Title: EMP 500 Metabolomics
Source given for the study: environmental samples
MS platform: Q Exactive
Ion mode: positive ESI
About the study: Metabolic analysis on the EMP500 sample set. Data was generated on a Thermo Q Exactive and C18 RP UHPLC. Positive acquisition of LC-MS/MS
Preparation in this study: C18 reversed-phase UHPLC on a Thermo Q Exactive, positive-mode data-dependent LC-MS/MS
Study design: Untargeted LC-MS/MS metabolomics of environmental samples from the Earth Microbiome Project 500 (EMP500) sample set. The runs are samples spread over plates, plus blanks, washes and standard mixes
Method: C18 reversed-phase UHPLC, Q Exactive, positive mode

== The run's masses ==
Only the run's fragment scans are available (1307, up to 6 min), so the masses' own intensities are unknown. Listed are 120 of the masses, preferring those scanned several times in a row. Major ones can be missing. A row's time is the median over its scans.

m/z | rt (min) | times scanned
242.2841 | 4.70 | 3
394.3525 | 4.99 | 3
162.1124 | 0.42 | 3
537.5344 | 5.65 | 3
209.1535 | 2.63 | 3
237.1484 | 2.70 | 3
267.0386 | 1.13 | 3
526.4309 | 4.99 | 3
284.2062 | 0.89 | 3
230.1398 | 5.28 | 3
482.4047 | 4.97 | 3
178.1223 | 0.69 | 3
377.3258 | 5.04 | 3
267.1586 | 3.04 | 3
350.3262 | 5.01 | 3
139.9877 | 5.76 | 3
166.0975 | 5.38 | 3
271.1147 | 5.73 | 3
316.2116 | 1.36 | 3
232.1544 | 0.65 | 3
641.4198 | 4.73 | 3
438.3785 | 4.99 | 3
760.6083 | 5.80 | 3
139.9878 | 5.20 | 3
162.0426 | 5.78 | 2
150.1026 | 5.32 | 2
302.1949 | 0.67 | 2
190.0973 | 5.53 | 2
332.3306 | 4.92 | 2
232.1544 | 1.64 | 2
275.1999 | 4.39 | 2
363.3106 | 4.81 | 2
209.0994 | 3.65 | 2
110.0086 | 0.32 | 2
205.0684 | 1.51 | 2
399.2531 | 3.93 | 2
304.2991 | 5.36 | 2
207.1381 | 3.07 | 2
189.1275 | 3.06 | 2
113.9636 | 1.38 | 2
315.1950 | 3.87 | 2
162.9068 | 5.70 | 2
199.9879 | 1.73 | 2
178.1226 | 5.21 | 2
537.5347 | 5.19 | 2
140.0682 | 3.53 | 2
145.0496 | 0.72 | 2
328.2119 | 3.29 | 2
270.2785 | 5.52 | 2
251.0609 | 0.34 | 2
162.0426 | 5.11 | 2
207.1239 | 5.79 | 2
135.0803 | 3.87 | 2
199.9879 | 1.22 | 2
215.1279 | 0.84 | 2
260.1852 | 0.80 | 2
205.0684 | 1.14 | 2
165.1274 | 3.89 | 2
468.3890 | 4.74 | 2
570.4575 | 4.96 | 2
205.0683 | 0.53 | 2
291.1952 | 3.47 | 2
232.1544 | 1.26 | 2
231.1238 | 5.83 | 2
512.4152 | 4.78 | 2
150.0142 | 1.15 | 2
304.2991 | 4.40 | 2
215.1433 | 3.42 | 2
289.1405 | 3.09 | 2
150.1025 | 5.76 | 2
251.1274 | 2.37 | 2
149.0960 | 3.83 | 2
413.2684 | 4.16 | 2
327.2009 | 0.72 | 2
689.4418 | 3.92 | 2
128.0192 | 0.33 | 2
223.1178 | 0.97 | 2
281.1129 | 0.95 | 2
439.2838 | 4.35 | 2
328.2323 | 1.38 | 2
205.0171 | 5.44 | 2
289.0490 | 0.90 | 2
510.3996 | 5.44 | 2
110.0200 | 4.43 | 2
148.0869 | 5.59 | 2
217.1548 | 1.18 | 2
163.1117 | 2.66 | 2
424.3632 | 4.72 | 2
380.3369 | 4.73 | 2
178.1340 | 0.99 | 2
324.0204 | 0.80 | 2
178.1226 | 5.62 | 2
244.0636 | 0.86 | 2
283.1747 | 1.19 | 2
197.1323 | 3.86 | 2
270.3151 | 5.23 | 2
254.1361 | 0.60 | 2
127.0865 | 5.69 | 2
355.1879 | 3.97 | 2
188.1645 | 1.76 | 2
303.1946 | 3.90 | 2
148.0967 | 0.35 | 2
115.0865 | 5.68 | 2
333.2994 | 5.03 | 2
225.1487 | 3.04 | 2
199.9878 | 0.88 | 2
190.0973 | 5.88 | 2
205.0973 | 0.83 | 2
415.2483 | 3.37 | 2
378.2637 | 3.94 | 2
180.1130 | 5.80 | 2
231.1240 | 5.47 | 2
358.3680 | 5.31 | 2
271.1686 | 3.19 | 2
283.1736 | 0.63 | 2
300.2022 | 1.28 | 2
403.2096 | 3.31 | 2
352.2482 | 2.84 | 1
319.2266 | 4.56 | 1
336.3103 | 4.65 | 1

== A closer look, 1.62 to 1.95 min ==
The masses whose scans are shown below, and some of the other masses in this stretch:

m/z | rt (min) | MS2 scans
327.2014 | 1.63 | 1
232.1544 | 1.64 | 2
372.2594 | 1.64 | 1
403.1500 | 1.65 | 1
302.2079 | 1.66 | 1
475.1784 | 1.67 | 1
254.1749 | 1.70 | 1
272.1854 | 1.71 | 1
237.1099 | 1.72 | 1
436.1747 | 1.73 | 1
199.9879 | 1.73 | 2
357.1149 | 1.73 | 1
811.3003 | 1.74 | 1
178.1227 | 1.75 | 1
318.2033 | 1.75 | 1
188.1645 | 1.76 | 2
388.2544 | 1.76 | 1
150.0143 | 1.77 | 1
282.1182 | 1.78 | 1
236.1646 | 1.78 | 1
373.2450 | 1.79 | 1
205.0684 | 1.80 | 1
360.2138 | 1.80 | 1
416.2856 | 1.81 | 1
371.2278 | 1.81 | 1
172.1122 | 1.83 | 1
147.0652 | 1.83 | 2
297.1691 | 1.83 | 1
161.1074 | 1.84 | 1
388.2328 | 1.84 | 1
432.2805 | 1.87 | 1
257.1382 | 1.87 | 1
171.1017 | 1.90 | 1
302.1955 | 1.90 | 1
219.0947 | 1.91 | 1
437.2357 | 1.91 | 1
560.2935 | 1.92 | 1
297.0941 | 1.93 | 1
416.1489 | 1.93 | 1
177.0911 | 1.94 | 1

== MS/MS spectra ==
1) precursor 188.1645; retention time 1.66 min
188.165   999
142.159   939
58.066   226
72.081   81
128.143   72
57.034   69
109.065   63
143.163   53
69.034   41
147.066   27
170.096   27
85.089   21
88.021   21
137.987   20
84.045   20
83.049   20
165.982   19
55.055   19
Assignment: C10H22NO2+; most likely C10H21NO2 as [M+H]+. No structure assigned. Estimated probability 0.92.
Peaks: 57.034 C3H5O+ | 58.066 C3H8N+ | 69.034 C4H5O+ | 72.081 C4H10N+ | 128.143 C8H18N+ | 142.159 C9H20N+ | 188.165 C10H22NO2+ (precursor)
Structure candidates for C10H21NO2 [M+H]+, most likely first: 2-(dimethylamino)octanoic acid, CCCCCCC(C(=O)O)N(C)C: 0.06 | 2-(hexylamino)butanoic acid, CCCCCCNC(CC)C(=O)O: 0.04 | not listed: 0.90

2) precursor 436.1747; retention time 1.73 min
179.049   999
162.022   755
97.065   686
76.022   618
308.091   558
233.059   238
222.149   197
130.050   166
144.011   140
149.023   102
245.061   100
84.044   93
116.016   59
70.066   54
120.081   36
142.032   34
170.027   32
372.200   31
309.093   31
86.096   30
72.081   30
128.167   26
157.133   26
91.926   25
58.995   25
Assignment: C17H30N3O8S+; most likely C17H29N3O8S as [M+H]+. No structure assigned. Estimated probability 0.83. Likely class: Carboxylic acids and derivatives.
Peaks: 70.066 C4H8N+ | 76.022 C2H6NS+ | 84.044 C4H6NO+ | 97.065 C6H9O+ | 116.016 C4H6NOS+ | 130.050 C5H8NO3+ | 144.011 C5H6NO2S+ | 149.023 C8H5O3+ | 162.022 C5H8NO3S+ | 222.149 C13H20NO2+ | 308.091 C10H18N3O6S+
Structure candidates for C17H29N3O8S [M+H]+, most likely first: CCCC(O)C(CC=O)SCC(NC(=O)CCC(N)C(=O)O)C(=O)NCC(=O)O: 0.11 | not listed: 0.89

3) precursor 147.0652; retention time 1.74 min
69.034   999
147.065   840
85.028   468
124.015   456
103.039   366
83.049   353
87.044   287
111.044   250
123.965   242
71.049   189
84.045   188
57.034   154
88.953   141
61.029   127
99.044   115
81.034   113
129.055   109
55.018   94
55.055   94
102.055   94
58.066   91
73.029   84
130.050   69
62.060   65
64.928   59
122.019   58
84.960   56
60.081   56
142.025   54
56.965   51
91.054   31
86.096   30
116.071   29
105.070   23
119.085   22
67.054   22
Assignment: The ion is C6H11O4+. Possibly formed in the source. Estimated probability 1.00.
Peaks: 55.018 C3H3O+ | 55.055 C4H7+ | 57.034 C3H5O+ | 61.029 C2H5O2+ | 69.034 C4H5O+ | 71.049 C4H7O+ | 73.029 C3H5O2+ | 81.034 C5H5O+ | 83.049 C5H7O+ | 85.028 C4H5O2+ | 87.044 C4H7O2+ | 99.044 C5H7O2+ | 103.039 C4H7O3+ | 111.044 C6H7O2+ | 129.055 C6H9O3+ | 147.065 C6H11O4+ (precursor)

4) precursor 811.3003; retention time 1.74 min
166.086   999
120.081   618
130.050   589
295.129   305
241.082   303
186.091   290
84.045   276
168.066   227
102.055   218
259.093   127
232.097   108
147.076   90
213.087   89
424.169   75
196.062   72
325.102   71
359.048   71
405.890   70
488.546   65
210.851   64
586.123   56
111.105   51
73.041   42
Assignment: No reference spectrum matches. No confident formula. By mass alone: 168.066 C8H10NO3+, 147.076 C5H11N2O3+, 130.050 C5H8NO3+, 120.081 C8H10N+, 102.055 C4H8NO2+, 84.045 C4H6NO+.

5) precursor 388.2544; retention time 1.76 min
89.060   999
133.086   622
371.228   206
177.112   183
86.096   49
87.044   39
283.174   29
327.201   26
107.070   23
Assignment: Best structure, with high confidence: Octaethylene glycol, OCCOCCOCCOCCOCCOCCOCCOCCO (C16H34O9, [M+NH4]+). Estimated probability 0.90.
Peaks: 89.060 C4H9O2+ (piece *CCOCCO) | 133.086 C6H13O3+ (piece *CCOCCOCCO) | 177.112 C8H17O4+ (piece *CCOCCOCCOCCO) | 371.228 C16H35O9+
Structure candidates for C16H34O9 [M+NH4]+, most likely first: Octaethylene glycol, OCCOCCOCCOCCOCCOCCOCCOCCO: 0.90 | not listed: 0.10

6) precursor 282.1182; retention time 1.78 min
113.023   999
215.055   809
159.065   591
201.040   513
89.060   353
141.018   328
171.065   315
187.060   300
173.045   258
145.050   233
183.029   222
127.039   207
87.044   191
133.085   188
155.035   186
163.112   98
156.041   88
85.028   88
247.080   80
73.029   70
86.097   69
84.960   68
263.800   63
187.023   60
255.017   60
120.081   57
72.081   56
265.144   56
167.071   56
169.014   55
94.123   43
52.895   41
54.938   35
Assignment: C10H20NO8+; most likely C10H16O8 as [M+NH4]+. No structure assigned. Estimated probability 0.99.
Peaks: 73.029 C3H5O2+ | 85.028 C4H5O2+ | 87.044 C4H7O2+ | 89.060 C4H9O2+ | 113.023 C5H5O3+ | 127.039 C6H7O3+ | 133.085 C6H13O3+ | 141.018 C6H5O4+ | 145.050 C6H9O4+ | 155.035 C7H7O4+ | 159.065 C7H11O4+ | 167.071 C9H11O3+ | 169.014 C7H5O5+ | 171.065 C8H11O4+ | 173.045 C7H9O5+ | 183.029 C8H7O5+ | 187.060 C8H11O5+ | 201.040 C8H9O6+ | 215.055 C9H11O6+ | 247.080 C10H15O7+

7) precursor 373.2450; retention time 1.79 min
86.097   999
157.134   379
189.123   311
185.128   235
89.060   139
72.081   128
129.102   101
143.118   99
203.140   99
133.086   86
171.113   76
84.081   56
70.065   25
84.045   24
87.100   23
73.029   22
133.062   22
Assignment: C17H33N4O5+; most likely C17H32N4O5 as [M+H]+. No structure assigned. Estimated probability 0.94.
Peaks: 72.081 C4H10N+ | 84.081 C5H10N+ | 86.097 C5H12N+ | 129.102 C6H13N2O+ | 143.118 C7H15N2O+ | 157.134 C8H17N2O+ | 171.113 C8H15N2O2+ | 185.128 C9H17N2O2+ | 189.123 C8H17N2O3+ | 203.140 C9H19N2O3+

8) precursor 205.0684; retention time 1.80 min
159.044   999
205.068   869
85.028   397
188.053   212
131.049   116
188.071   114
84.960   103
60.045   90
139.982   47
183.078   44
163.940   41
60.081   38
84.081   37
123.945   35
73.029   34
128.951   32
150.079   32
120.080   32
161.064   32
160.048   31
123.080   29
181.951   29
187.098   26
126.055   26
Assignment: Ion formula probably C6H14NaO6+. This scan alone may not settle the call.

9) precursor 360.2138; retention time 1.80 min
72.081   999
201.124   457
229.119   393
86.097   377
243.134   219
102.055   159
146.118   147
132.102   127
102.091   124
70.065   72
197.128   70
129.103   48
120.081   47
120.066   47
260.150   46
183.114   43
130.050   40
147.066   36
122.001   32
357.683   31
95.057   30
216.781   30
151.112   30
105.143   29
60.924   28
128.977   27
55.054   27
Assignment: C16H30N3O6+; most likely C16H29N3O6 as [M+H]+. No structure assigned. Estimated probability 0.95.
Peaks: 70.065 C4H8N+ | 72.081 C4H10N+ | 86.097 C5H12N+ | 102.055 C4H8NO2+ | 102.091 C5H12NO+ | 120.066 C4H10NO3+ | 120.081 C8H10N+ | 129.103 C6H13N2O+ | 132.102 C6H14NO2+ | 146.118 C7H16NO2+ | 183.114 C9H15N2O2+ | 197.128 C10H17N2O2+ | 201.124 C9H17N2O3+ | 229.119 C10H17N2O4+ | 243.134 C11H19N2O4+ | 260.150 C12H22NO5+
Structure candidates for C16H29N3O6 [M+H]+, most likely first: Val-Glu-Ile, CCC(C)C(NC(=O)C(CCC(=O)O)NC(=O)C(N)C(C)C)C(=O)O: 0.07 | Glu-Val-Ile, CCC(C)C(NC(=O)C(NC(=O)C(N)CCC(=O)O)C(C)C)C(=O)O: 0.03 | not listed: 0.90

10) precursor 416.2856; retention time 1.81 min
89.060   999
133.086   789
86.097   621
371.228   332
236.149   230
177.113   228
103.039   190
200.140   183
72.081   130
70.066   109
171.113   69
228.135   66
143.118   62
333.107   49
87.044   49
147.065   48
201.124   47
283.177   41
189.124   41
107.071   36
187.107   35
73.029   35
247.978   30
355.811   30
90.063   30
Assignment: Ion formula probably C18H42NO9+. Estimated probability 0.84. Likely class: Organooxygen compounds.
Peaks: 87.044 C4H7O2+ | 89.060 C4H9O2+ | 103.039 C4H7O3+ | 133.086 C6H13O3+ | 147.065 C6H11O4+ | 177.113 C8H17O4+ | 371.228 C16H35O9+

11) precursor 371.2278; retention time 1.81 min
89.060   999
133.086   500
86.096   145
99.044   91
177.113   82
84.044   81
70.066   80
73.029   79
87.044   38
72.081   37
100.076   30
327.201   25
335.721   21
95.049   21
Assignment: Elutes with scan 5, and together they fit one molecule, C16H34O9, as [M+NH4]+ there and [M+H]+ here. Without that clue: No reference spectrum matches. No confident formula. By mass alone: 133.086 C6H13O3+, 99.044 C5H7O2+, 89.060 C4H9O2+, 86.096 C5H12N+, 84.044 C4H6NO+, 73.029 C3H5O2+, 70.066 C4H8N+.

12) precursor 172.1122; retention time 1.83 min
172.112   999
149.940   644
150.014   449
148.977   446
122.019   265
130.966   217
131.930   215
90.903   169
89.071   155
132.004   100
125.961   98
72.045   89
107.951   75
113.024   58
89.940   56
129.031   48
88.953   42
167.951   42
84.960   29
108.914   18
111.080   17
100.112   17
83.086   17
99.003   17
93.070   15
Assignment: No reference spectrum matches. No confident formula.

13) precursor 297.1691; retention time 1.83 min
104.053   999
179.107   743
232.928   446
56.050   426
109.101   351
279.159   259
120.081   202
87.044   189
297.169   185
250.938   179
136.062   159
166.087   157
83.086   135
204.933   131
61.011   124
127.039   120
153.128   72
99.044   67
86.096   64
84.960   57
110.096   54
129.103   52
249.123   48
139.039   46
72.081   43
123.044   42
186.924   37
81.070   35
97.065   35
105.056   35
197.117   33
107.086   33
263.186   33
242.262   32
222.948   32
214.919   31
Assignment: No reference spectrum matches. No confident formula. Losses from the precursor: H2O to 279.159. By mass alone: 153.128 C10H17O+, 129.103 C6H13N2O+, 127.039 C6H7O3+, 120.081 C8H10N+, 110.096 C7H12N+, 109.101 C8H13+, 99.044 C5H7O2+, 87.044 C4H7O2+, 86.096 C5H12N+, 83.086 C6H11+, 56.050 C3H6N+.

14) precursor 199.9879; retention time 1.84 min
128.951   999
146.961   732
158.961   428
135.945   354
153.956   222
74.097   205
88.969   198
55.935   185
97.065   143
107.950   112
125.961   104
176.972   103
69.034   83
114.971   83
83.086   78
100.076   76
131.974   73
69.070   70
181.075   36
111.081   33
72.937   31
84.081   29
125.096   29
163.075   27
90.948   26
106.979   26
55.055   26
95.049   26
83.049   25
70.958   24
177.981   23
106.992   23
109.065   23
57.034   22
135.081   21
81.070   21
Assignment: Reads as inorganic or metal-containing ion. Estimated probability 0.80.

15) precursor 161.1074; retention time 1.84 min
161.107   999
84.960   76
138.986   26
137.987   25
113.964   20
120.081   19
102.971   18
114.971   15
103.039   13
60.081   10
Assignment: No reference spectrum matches. No confident formula. By mass alone: 120.081 C8H10N+.

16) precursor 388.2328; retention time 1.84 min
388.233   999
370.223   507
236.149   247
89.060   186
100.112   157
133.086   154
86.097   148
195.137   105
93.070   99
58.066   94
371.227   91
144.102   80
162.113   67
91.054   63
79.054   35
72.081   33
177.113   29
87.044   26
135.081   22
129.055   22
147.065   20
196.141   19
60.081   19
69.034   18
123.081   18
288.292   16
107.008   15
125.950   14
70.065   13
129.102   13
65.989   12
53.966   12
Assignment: The ion is C19H34NO7+. Estimated probability 0.95.
Peaks: 58.066 C3H8N+ | 72.081 C4H10N+ | 79.054 C6H7+ | 86.097 C5H12N+ | 87.044 C4H7O2+ | 89.060 C4H9O2+ | 91.054 C7H7+ | 93.070 C7H9+ | 100.112 C6H14N+ | 129.055 C6H9O3+ | 133.086 C6H13O3+ | 135.081 C9H11O+ | 144.102 C7H14NO2+ | 147.065 C6H11O4+ | 162.113 C7H16NO3+ | 177.113 C8H17O4+ | 195.137 C12H19O2+ | 236.149 C10H22NO5+ | 370.223 C19H32NO6+ | 388.233 C19H34NO7+ (precursor)

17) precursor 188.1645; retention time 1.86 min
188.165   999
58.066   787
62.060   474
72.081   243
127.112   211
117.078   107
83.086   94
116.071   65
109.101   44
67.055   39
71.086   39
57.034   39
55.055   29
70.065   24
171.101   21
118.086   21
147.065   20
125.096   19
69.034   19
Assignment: The ion is C10H22NO2+. Estimated probability 1.00.
Peaks: 57.034 C3H5O+ | 58.066 C3H8N+ | 62.060 C2H8NO+ | 67.055 C5H7+ | 71.086 C5H11+ | 72.081 C4H10N+ | 83.086 C6H11+ | 109.101 C8H13+ | 116.071 C5H10NO2+ | 127.112 C8H15O+ | 188.165 C10H22NO2+ (precursor)

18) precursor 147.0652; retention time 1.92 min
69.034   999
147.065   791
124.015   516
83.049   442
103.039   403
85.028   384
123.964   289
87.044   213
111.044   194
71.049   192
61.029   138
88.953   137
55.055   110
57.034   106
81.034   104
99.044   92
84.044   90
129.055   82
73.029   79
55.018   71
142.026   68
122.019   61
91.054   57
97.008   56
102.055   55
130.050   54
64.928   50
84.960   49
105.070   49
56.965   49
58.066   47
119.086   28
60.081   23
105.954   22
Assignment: The ion is C6H11O4+. Estimated probability 1.00.
Peaks: 55.018 C3H3O+ | 55.055 C4H7+ | 57.034 C3H5O+ | 61.029 C2H5O2+ | 69.034 C4H5O+ | 71.049 C4H7O+ | 73.029 C3H5O2+ | 81.034 C5H5O+ | 83.049 C5H7O+ | 85.028 C4H5O2+ | 87.044 C4H7O2+ | 99.044 C5H7O2+ | 103.039 C4H7O3+ | 111.044 C6H7O2+ | 129.055 C6H9O3+ | 147.065 C6H11O4+ (precursor)
Structure candidates, most likely first: Isosorbide, OC1COC2C(O)COC12 as [M+H]+: 0.21 | 1,5-anhydro-glucitol, OCC1OCC(O)C(O)C1O as [M+H-H2O]+: 0.08 | Arabino-2-deoxyhexose, OCC1OC(O)CC(O)C1O as [M+H-H2O]+: 0.07 | 2-[(1R)-1,2-dihydroxyethyl]oxolane-3,4-diol, OCC(O)C1OCC(O)C1O as [M+H-H2O]+: 0.05 | 5-[(1R)-1,2-dihydroxyethyl]oxolane-2,4-diol, OCC(O)C1OC(O)CC1O as [M+H-H2O]+: 0.03 | not listed: 0.56

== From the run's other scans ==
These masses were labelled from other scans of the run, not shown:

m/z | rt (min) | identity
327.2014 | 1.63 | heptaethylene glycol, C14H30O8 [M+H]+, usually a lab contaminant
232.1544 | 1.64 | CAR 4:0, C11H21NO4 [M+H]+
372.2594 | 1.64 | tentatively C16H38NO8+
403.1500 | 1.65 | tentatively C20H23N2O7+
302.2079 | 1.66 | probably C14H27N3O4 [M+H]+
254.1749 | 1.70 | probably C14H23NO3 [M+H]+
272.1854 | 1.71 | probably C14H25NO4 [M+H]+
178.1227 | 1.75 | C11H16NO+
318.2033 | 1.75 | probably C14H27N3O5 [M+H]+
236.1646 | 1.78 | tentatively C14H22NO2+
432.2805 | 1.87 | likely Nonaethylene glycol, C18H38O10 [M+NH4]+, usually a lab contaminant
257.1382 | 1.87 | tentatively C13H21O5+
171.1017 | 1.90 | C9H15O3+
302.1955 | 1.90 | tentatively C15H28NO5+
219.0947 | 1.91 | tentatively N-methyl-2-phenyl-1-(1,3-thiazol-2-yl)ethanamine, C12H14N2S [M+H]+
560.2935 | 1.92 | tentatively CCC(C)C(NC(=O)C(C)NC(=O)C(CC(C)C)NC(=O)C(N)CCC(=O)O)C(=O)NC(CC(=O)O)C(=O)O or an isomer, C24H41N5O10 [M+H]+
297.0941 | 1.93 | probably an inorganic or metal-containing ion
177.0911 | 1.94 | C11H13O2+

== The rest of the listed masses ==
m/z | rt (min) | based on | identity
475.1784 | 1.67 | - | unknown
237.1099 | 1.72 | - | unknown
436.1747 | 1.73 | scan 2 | probably C17H29N3O8S [M+H]+
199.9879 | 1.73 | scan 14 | probably an inorganic or metal-containing ion
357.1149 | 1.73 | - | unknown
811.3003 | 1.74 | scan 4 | unknown
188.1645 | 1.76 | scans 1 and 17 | probably C10H21NO2 [M+H]+
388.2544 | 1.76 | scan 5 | Octaethylene glycol, C16H34O9 [M+NH4]+, usually a lab contaminant
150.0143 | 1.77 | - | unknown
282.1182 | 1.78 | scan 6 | probably C10H16O8 [M+NH4]+
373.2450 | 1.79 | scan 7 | probably C17H32N4O5 [M+H]+
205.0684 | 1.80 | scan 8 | tentatively C6H14NaO6+
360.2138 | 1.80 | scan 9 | probably C16H29N3O6 [M+H]+
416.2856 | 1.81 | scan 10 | tentatively C18H42NO9+
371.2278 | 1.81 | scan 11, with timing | probably [M+H]+ of the molecule that gives 388.2544 (Octaethylene glycol), usually a lab contaminant
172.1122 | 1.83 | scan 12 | unknown
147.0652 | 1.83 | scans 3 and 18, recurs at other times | C6H11O4+ (perhaps background, or a peak's tail)
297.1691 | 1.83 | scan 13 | unknown
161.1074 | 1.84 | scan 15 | unknown
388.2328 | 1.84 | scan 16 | C19H34NO7+
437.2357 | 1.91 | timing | probably [M+Na]+ of the molecule that gives 432.2805 (likely Nonaethylene glycol), usually a lab contaminant
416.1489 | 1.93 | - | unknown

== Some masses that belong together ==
- At 1.76 min, 2 masses probably come from one molecule, Octaethylene glycol (C16H34O9), usually a lab contaminant: 388.2544 [M+NH4]+ and 371.2278 [M+H]+.
- At 1.87 min, 2 masses probably come from one molecule, likely Nonaethylene glycol (C18H38O10), usually a lab contaminant: 432.2805 [M+NH4]+ and 437.2357 [M+Na]+.